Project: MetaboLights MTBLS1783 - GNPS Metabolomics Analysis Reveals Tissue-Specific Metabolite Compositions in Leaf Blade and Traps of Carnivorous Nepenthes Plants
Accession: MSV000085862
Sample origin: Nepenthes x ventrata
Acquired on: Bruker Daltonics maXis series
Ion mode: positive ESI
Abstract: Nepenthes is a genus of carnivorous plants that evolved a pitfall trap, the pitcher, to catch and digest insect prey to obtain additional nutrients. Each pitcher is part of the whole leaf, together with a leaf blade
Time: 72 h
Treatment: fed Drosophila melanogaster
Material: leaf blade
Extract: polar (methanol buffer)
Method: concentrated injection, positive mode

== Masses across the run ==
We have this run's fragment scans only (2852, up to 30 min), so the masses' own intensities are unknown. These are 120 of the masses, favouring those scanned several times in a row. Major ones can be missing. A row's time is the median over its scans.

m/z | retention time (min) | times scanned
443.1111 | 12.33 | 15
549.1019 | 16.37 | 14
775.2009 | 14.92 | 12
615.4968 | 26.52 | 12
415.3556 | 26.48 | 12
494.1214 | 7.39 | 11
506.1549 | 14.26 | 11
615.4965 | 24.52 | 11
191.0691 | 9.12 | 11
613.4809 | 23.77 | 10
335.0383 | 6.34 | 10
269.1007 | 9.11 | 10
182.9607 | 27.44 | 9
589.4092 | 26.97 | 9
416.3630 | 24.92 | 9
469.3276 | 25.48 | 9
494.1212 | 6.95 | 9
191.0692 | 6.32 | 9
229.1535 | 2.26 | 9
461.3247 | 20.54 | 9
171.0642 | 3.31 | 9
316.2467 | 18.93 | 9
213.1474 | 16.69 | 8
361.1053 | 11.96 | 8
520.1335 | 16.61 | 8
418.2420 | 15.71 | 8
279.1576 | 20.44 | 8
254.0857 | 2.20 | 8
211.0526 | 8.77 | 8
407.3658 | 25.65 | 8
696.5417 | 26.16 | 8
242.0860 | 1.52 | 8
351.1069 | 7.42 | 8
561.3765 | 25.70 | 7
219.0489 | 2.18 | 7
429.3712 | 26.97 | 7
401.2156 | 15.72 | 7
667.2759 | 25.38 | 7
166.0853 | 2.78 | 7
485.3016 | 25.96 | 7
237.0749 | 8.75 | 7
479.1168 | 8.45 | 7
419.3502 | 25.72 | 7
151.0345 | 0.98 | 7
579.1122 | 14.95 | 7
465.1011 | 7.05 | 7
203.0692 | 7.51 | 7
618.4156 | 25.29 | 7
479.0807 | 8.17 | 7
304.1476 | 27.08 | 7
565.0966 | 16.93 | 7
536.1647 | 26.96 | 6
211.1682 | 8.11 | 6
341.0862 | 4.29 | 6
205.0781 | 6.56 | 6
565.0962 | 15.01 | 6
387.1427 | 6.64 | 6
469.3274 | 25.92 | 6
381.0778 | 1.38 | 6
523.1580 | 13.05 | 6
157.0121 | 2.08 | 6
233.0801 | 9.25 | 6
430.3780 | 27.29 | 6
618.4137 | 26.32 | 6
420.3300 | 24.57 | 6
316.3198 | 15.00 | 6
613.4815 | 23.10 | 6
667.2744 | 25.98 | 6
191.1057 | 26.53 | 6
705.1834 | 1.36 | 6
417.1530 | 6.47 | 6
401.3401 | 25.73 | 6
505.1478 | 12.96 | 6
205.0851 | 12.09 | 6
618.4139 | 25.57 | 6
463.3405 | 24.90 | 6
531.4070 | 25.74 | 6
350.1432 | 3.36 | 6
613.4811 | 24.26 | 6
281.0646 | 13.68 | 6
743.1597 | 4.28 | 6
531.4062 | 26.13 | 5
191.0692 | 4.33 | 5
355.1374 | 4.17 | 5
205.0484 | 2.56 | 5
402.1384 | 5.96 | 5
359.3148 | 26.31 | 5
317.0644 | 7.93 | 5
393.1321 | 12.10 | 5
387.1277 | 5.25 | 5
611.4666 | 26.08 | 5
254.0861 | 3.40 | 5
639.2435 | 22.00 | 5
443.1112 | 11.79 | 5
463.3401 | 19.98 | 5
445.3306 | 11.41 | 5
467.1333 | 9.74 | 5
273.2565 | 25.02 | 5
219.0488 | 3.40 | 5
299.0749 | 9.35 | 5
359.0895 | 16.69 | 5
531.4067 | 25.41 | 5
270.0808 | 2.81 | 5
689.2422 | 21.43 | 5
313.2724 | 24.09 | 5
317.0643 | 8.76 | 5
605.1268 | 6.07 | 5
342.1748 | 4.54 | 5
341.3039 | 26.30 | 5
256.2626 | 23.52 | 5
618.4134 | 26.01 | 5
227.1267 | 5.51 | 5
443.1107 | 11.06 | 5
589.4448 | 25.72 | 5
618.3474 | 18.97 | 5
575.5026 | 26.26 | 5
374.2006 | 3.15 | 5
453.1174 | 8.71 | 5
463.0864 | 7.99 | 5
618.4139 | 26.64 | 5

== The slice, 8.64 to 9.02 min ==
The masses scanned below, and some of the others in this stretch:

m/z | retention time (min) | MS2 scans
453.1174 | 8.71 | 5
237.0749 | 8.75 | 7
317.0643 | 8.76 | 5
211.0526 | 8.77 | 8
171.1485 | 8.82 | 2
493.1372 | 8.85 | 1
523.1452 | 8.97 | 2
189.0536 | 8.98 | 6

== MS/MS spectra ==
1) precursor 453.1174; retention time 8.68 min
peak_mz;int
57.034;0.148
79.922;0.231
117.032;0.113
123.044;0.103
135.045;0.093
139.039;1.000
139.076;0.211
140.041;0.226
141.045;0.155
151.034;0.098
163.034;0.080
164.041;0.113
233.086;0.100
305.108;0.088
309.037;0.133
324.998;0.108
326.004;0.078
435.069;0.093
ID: Tentative composition C24H21O9+. A better scan would help confirm this. Confidence 0.87.
Assigned peaks: 57.034 C3H5O+; 123.044 C7H7O2+; 135.045 C8H7O2+; 139.039 C7H7O3+; 139.076 C8H11O2+; 309.037 C17H9O6+
Ranked candidates for C24H20O9 [M+H]+: Epigallocatechin 3-O-p-coumarate, O=C(C=Cc1ccc(O)cc1)OC1Cc2c(O)cc(O)cc2OC1c1cc(O)c(O)c(O)c1 (7%); CC(=O)Oc1ccccc1C(=O)OC1Cc2c(O)cc(O)cc2OC1c1ccc(O)c(O)c1 (5%); not listed (88%)

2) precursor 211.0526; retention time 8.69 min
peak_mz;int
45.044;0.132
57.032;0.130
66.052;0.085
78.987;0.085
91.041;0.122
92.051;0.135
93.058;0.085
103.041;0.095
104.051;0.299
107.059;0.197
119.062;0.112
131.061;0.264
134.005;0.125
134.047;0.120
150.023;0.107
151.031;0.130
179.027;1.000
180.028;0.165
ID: C9H11N2O2S+; most likely C9H10N2O2S as [M+H]+. No structure assigned. Confidence 0.84.
Assigned peaks: 91.041 C6H5N+•; 107.059 C6H7N2+; 131.061 C8H7N2+; 134.005 C7H4NS+; 134.047 C7H6N2O+•; 151.031 C7H7N2S+; 179.027 C8H7N2OS+

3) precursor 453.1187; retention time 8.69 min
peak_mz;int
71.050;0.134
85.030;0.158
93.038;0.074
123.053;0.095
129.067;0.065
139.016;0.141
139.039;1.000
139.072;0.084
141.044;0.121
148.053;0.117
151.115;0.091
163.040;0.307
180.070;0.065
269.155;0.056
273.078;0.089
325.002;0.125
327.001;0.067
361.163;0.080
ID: Tentative composition C24H21O9+. A better scan would help confirm this. Confidence 0.77.
Assigned peaks: 139.039 C7H7O3+; 163.040 C9H7O3+
Ranked candidates for C24H20O9 [M+H]+: CC(=O)Oc1ccccc1C(=O)OC1Cc2c(O)cc(O)cc2OC1c1ccc(O)c(O)c1 (17%); Epigallocatechin 3-O-p-coumarate, O=C(C=Cc1ccc(O)cc1)OC1Cc2c(O)cc(O)cc2OC1c1cc(O)c(O)c(O)c1 (10%); O=C(C=Cc1ccccc1O)OC1Cc2c(O)cc(O)cc2OC1c1cc(O)c(O)c(O)c1 (3%); Cc1c(O)cc(C=CC(=O)O)c2cc(C3Oc4cc(O)cc(O)c4CC3O)cc(=O)c(O)c12 (3%); not listed (67%)

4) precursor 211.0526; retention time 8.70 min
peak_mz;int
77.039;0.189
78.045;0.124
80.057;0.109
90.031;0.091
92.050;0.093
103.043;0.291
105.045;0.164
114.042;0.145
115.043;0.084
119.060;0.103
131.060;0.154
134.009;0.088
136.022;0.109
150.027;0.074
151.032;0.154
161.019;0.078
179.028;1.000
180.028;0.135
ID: C9H11N2O2S+; most likely C9H10N2O2S as [M+H]+. No structure assigned. Confidence 0.88.
Assigned peaks: 77.039 C6H5+; 92.050 C6H6N+; 105.045 C6H5N2+; 119.060 C7H7N2+; 131.060 C8H7N2+; 136.022 C7H6NS+; 151.032 C7H7N2S+; 179.028 C8H7N2OS+

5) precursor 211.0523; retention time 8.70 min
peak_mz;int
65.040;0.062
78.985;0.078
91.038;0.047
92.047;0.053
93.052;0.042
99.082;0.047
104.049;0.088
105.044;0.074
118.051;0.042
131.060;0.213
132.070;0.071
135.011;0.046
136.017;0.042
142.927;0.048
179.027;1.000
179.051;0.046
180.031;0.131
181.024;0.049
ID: C9H11N2O2S+; most likely C9H10N2O2S as [M+H]+. No structure assigned. A better scan would help confirm this. Confidence 0.82.
Assigned peaks: 78.985 CH3O2S+; 104.049 C7H6N+; 105.044 C6H5N2+; 131.060 C8H7N2+; 179.027 C8H7N2OS+

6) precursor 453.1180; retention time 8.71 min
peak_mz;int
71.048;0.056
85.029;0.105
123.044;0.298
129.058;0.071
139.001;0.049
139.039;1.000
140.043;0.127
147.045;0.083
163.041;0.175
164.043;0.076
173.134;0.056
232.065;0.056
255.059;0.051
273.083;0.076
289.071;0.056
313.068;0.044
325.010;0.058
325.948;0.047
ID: Tentative composition C24H21O9+. A better scan would help confirm this. Confidence 0.87.
Assigned peaks: 123.044 C7H7O2+; 139.039 C7H7O3+; 289.071 C15H13O6+
Ranked candidates for C24H20O9 [M+H]+: Epigallocatechin 3-O-p-coumarate, O=C(C=Cc1ccc(O)cc1)OC1Cc2c(O)cc(O)cc2OC1c1cc(O)c(O)c(O)c1 (7%); CC(=O)Oc1ccccc1C(=O)OC1Cc2c(O)cc(O)cc2OC1c1ccc(O)c(O)c1 (5%); not listed (88%)

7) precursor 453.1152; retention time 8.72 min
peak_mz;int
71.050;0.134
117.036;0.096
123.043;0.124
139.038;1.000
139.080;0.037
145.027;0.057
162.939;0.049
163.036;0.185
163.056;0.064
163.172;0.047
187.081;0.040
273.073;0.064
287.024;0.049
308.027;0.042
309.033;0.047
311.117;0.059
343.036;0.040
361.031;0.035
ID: Tentative composition C24H21O9+. A better scan would help confirm this. Confidence 0.78.
Assigned peaks: 71.050 C4H7O+; 139.038 C7H7O3+; 145.027 C9H5O2+
Ranked candidates for C24H20O9 [M+H]+: CC(=O)Oc1ccccc1C(=O)OC1Cc2c(O)cc(O)cc2OC1c1ccc(O)c(O)c1 (17%); Epigallocatechin 3-O-p-coumarate, O=C(C=Cc1ccc(O)cc1)OC1Cc2c(O)cc(O)cc2OC1c1cc(O)c(O)c(O)c1 (10%); O=C(C=Cc1ccccc1O)OC1Cc2c(O)cc(O)cc2OC1c1cc(O)c(O)c(O)c1 (3%); Cc1c(O)cc(C=CC(=O)O)c2cc(C3Oc4cc(O)cc(O)c4CC3O)cc(=O)c(O)c12 (3%); not listed (67%)

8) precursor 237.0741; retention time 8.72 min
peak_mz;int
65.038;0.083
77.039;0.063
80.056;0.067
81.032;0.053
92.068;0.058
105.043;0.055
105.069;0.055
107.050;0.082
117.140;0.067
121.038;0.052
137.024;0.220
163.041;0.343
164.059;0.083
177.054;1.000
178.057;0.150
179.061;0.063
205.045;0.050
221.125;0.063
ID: Tentative composition C12H13O5+. A better scan would help confirm this. Confidence 0.89.
Assigned peaks: 65.038 C5H5+; 77.039 C6H5+; 81.032 C5H5O+; 105.069 C8H9+; 107.050 C7H7O+; 137.024 C7H5O3+; 177.054 C10H9O3+
Ranked candidates for C12H12O5 [M+H]+: O-acetylferulic acid, COc1cc(C=CC(=O)O)ccc1OC(C)=O (11%); not listed (89%)

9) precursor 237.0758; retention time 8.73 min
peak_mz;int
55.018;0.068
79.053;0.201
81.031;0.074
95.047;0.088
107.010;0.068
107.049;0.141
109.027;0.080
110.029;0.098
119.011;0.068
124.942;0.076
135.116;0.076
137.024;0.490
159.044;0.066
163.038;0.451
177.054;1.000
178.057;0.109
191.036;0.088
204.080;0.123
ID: Tentative composition C12H13O5+. A better scan would help confirm this. Confidence 0.89.
Assigned peaks: 55.018 C3H3O+; 79.053 C6H7+; 107.049 C7H7O+; 159.044 C10H7O2+; 163.038 C9H7O3+; 177.054 C10H9O3+
Ranked candidates for C12H12O5 [M+H]+: O-acetylferulic acid, COc1cc(C=CC(=O)O)ccc1OC(C)=O (11%); not listed (89%)

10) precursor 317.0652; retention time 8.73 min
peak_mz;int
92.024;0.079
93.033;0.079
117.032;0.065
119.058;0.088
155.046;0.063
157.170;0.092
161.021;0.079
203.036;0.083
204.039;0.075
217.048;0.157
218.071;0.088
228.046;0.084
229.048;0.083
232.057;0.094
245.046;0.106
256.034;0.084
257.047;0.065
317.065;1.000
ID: Composition C16H13O7+; not identified further. A better scan would help confirm this.

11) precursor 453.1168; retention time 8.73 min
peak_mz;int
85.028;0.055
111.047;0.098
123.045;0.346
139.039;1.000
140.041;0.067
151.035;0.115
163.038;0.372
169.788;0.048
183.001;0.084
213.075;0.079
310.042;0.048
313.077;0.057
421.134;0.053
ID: C24H21O9+; most likely C24H20O9 as [M+H]+. No structure assigned. Confidence 0.85. Likely class: Flavonoids.
Assigned peaks: 85.028 C4H5O2+; 123.045 C7H7O2+; 139.039 C7H7O3+; 163.038 C9H7O3+; 213.075 C10H13O5+
Ranked candidates for C24H20O9 [M+H]+: O=C(C=Cc1ccc(O)c(O)c1)OC1Cc2c(O)cc(O)cc2OC1c1ccc(O)c(O)c1 (51%); Cinchonain-Ib, O=C1CC(c2ccc(O)c(O)c2)c2c(cc(O)c3c2OC(c2ccc(O)c(O)c2)C(O)C3)O1 (3%); not listed (46%)

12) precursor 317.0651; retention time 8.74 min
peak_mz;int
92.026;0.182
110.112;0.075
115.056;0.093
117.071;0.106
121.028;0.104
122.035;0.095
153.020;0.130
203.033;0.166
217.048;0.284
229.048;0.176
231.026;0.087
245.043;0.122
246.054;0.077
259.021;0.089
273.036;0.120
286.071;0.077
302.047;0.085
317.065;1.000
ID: Composition C16H13O7+; not identified further.

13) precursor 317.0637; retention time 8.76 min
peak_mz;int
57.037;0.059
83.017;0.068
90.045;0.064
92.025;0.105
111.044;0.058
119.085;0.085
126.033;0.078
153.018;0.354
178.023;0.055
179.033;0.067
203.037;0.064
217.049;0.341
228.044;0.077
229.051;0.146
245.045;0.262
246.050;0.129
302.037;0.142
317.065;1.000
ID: Composition C16H13O7+; not identified further.

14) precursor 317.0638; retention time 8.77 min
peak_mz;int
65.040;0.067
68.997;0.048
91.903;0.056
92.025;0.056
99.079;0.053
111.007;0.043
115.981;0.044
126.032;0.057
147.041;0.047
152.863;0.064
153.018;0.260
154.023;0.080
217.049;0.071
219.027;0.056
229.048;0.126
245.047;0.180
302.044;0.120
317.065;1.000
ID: Composition C16H13O7+; not identified further.

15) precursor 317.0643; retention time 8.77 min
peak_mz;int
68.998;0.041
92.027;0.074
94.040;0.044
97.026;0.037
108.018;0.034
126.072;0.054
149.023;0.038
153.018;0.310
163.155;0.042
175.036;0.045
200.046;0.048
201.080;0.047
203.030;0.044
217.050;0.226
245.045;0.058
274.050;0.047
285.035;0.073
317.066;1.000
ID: Composition C16H13O7+; not identified further. Confidence 1.00.
Assigned peaks: 149.023 C8H5O3+; 153.018 C7H5O4+; 200.046 C12H8O3+•; 217.050 C12H9O4+; 245.045 C13H9O5+; 317.066 C16H13O7+ (precursor)

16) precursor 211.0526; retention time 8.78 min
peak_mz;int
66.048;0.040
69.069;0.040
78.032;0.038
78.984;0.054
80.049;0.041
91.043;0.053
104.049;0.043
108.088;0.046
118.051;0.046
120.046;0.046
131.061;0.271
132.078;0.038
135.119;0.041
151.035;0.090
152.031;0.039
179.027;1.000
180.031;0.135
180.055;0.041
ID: C9H11N2O2S+; most likely C9H10N2O2S as [M+H]+. No structure assigned. A better scan would help confirm this. Confidence 0.79.
Assigned peaks: 78.984 CH3O2S+; 80.049 C5H6N+; 104.049 C7H6N+; 131.061 C8H7N2+; 179.027 C8H7N2OS+

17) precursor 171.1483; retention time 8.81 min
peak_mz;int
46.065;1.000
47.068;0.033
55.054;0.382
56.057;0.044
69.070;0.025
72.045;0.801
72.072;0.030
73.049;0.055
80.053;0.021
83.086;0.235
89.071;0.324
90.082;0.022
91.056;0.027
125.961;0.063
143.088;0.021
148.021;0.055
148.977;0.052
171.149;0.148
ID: Likely 3-Cyclohexyl-1,1-dimethylurea, CN(C)C(=O)NC1CCCCC1 (C9H18N2O, [M+H]+). Confidence 0.79.
Assigned peaks: 46.065 C2H8N+; 55.054 C4H7+; 72.045 C3H6NO+; 83.086 C6H11+; 89.071 C3H9N2O+; 171.149 C9H19N2O+ (precursor)
Ranked candidates for C9H18N2O [M+H]+: 3-Cyclohexyl-1,1-dimethylurea, CN(C)C(=O)NC1CCCCC1 (79%); not listed (21%)

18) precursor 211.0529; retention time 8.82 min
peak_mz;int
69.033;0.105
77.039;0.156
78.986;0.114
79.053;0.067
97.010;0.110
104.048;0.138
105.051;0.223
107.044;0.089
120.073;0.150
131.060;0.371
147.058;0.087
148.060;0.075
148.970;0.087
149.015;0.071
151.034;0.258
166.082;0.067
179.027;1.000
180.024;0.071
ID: C9H11N2O2S+; most likely C9H10N2O2S as [M+H]+. No structure assigned. Confidence 0.81.
Assigned peaks: 69.033 C4H5O+; 77.039 C6H5+; 97.010 C5H5S+; 131.060 C8H7N2+; 179.027 C8H7N2OS+

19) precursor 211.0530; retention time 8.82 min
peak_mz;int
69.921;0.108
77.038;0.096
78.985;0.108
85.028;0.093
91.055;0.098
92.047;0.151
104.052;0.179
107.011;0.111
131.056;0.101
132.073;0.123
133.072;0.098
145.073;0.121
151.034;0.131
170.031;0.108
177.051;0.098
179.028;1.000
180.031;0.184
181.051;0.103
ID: Tentative composition C9H11N2O2S+. A better scan would help confirm this.

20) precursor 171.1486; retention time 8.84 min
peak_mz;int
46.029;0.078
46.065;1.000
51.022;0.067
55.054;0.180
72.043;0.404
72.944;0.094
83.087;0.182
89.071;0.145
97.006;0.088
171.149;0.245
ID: Likely 3-Cyclohexyl-1,1-dimethylurea, CN(C)C(=O)NC1CCCCC1 (C9H18N2O, [M+H]+). Confidence 0.80. Likely class: Organic carbonic acids and derivatives.
Assigned peaks: 46.029 CH4NO+; 46.065 C2H8N+; 51.022 C4H3+; 55.054 C4H7+; 72.043 C3H6NO+; 89.071 C3H9N2O+; 171.149 C9H19N2O+ (precursor)
Ranked candidates for C9H18N2O [M+H]+: 3-Cyclohexyl-1,1-dimethylurea, CN(C)C(=O)NC1CCCCC1 (80%); not listed (20%)

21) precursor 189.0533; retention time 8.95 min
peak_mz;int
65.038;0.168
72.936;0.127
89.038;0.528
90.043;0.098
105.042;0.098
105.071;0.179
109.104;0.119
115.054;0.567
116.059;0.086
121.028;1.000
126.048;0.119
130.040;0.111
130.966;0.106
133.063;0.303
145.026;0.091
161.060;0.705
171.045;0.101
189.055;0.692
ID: [M+H]+ of C11H8O3; probably Plumbagin, CC1=CC(=O)c2c(O)cccc2C1=O or a near isomer. Confidence 0.75. Likely class: Naphthalenes.
Assigned peaks: 65.038 C5H5+; 89.038 C7H5+; 115.054 C9H7+; 121.028 C7H5O2+; 130.040 C9H6O+•; 133.063 C9H9O+; 161.060 C10H9O2+; 189.055 C11H9O3+ (precursor)
Ranked candidates for C11H8O3 [M+H]+: Plumbagin, CC1=CC(=O)c2c(O)cccc2C1=O (29%); Isoplumbagin, CC1=CC(=O)c2cccc(O)c2C1=O (7%); not listed (64%)

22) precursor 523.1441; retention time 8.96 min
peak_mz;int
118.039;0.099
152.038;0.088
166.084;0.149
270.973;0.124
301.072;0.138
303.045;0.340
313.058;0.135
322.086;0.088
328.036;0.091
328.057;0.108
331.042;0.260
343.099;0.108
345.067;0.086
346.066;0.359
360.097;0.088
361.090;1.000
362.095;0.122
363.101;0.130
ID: Composition C24H27O13+; not identified further. Confidence 0.98.
Assigned peaks: 301.072 C16H13O6+; 328.057 C17H12O7+•; 331.042 C16H11O8+; 345.067 C10H17O13+; 346.066 C17H14O8+•; 361.090 C18H17O8+

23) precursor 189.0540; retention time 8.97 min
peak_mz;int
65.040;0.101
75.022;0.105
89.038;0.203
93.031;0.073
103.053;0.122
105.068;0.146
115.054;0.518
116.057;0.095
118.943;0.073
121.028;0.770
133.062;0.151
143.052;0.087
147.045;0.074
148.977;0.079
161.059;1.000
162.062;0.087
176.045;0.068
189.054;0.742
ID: [M+H]+ of C11H8O3; probably Plumbagin, CC1=CC(=O)c2c(O)cccc2C1=O or a near isomer. Confidence 0.75. Likely class: Naphthalenes.
Assigned peaks: 89.038 C7H5+; 103.053 C8H7+; 115.054 C9H7+; 121.028 C7H5O2+; 161.059 C10H9O2+; 189.054 C11H9O3+ (precursor)
Ranked candidates for C11H8O3 [M+H]+: Plumbagin, CC1=CC(=O)c2c(O)cccc2C1=O (29%); Isoplumbagin, CC1=CC(=O)c2cccc(O)c2C1=O (7%); not listed (64%)

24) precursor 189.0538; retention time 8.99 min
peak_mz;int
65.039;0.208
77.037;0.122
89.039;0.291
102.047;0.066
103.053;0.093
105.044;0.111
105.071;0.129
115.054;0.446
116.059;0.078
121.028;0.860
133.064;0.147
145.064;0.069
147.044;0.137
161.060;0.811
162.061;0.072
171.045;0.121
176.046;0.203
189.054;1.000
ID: Tentatively Plumbagin, CC1=CC(=O)c2c(O)cccc2C1=O or a related isomer (C11H8O3, [M+H]+). Confidence 0.53.
Assigned peaks: 65.039 C5H5+; 89.039 C7H5+; 103.053 C8H7+; 115.054 C9H7+; 121.028 C7H5O2+; 133.064 C9H9O+; 145.064 C10H9O+; 147.044 C9H7O2+; 176.046 C10H8O3+•; 189.054 C11H9O3+ (precursor)
Ranked candidates for C11H8O3 [M+H]+: Plumbagin, CC1=CC(=O)c2c(O)cccc2C1=O (32%); Isoplumbagin, CC1=CC(=O)c2cccc(O)c2C1=O (7%); not listed (61%)

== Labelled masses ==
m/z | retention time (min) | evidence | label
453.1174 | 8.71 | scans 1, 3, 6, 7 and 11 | probably C24H20O9 [M+H]+
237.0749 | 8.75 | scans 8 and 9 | tentatively C12H13O5+
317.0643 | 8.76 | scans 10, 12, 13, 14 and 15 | probably C16H13O7+
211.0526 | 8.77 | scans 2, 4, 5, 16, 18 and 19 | probably C9H10N2O2S [M+H]+
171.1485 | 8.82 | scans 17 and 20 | likely 3-Cyclohexyl-1,1-dimethylurea, C9H18N2O [M+H]+
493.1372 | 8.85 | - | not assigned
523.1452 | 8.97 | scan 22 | C24H27O13+
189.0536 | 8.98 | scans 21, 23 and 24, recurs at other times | likely Plumbagin or an isomer, C11H8O3 [M+H]+ (perhaps background, or a peak's tail)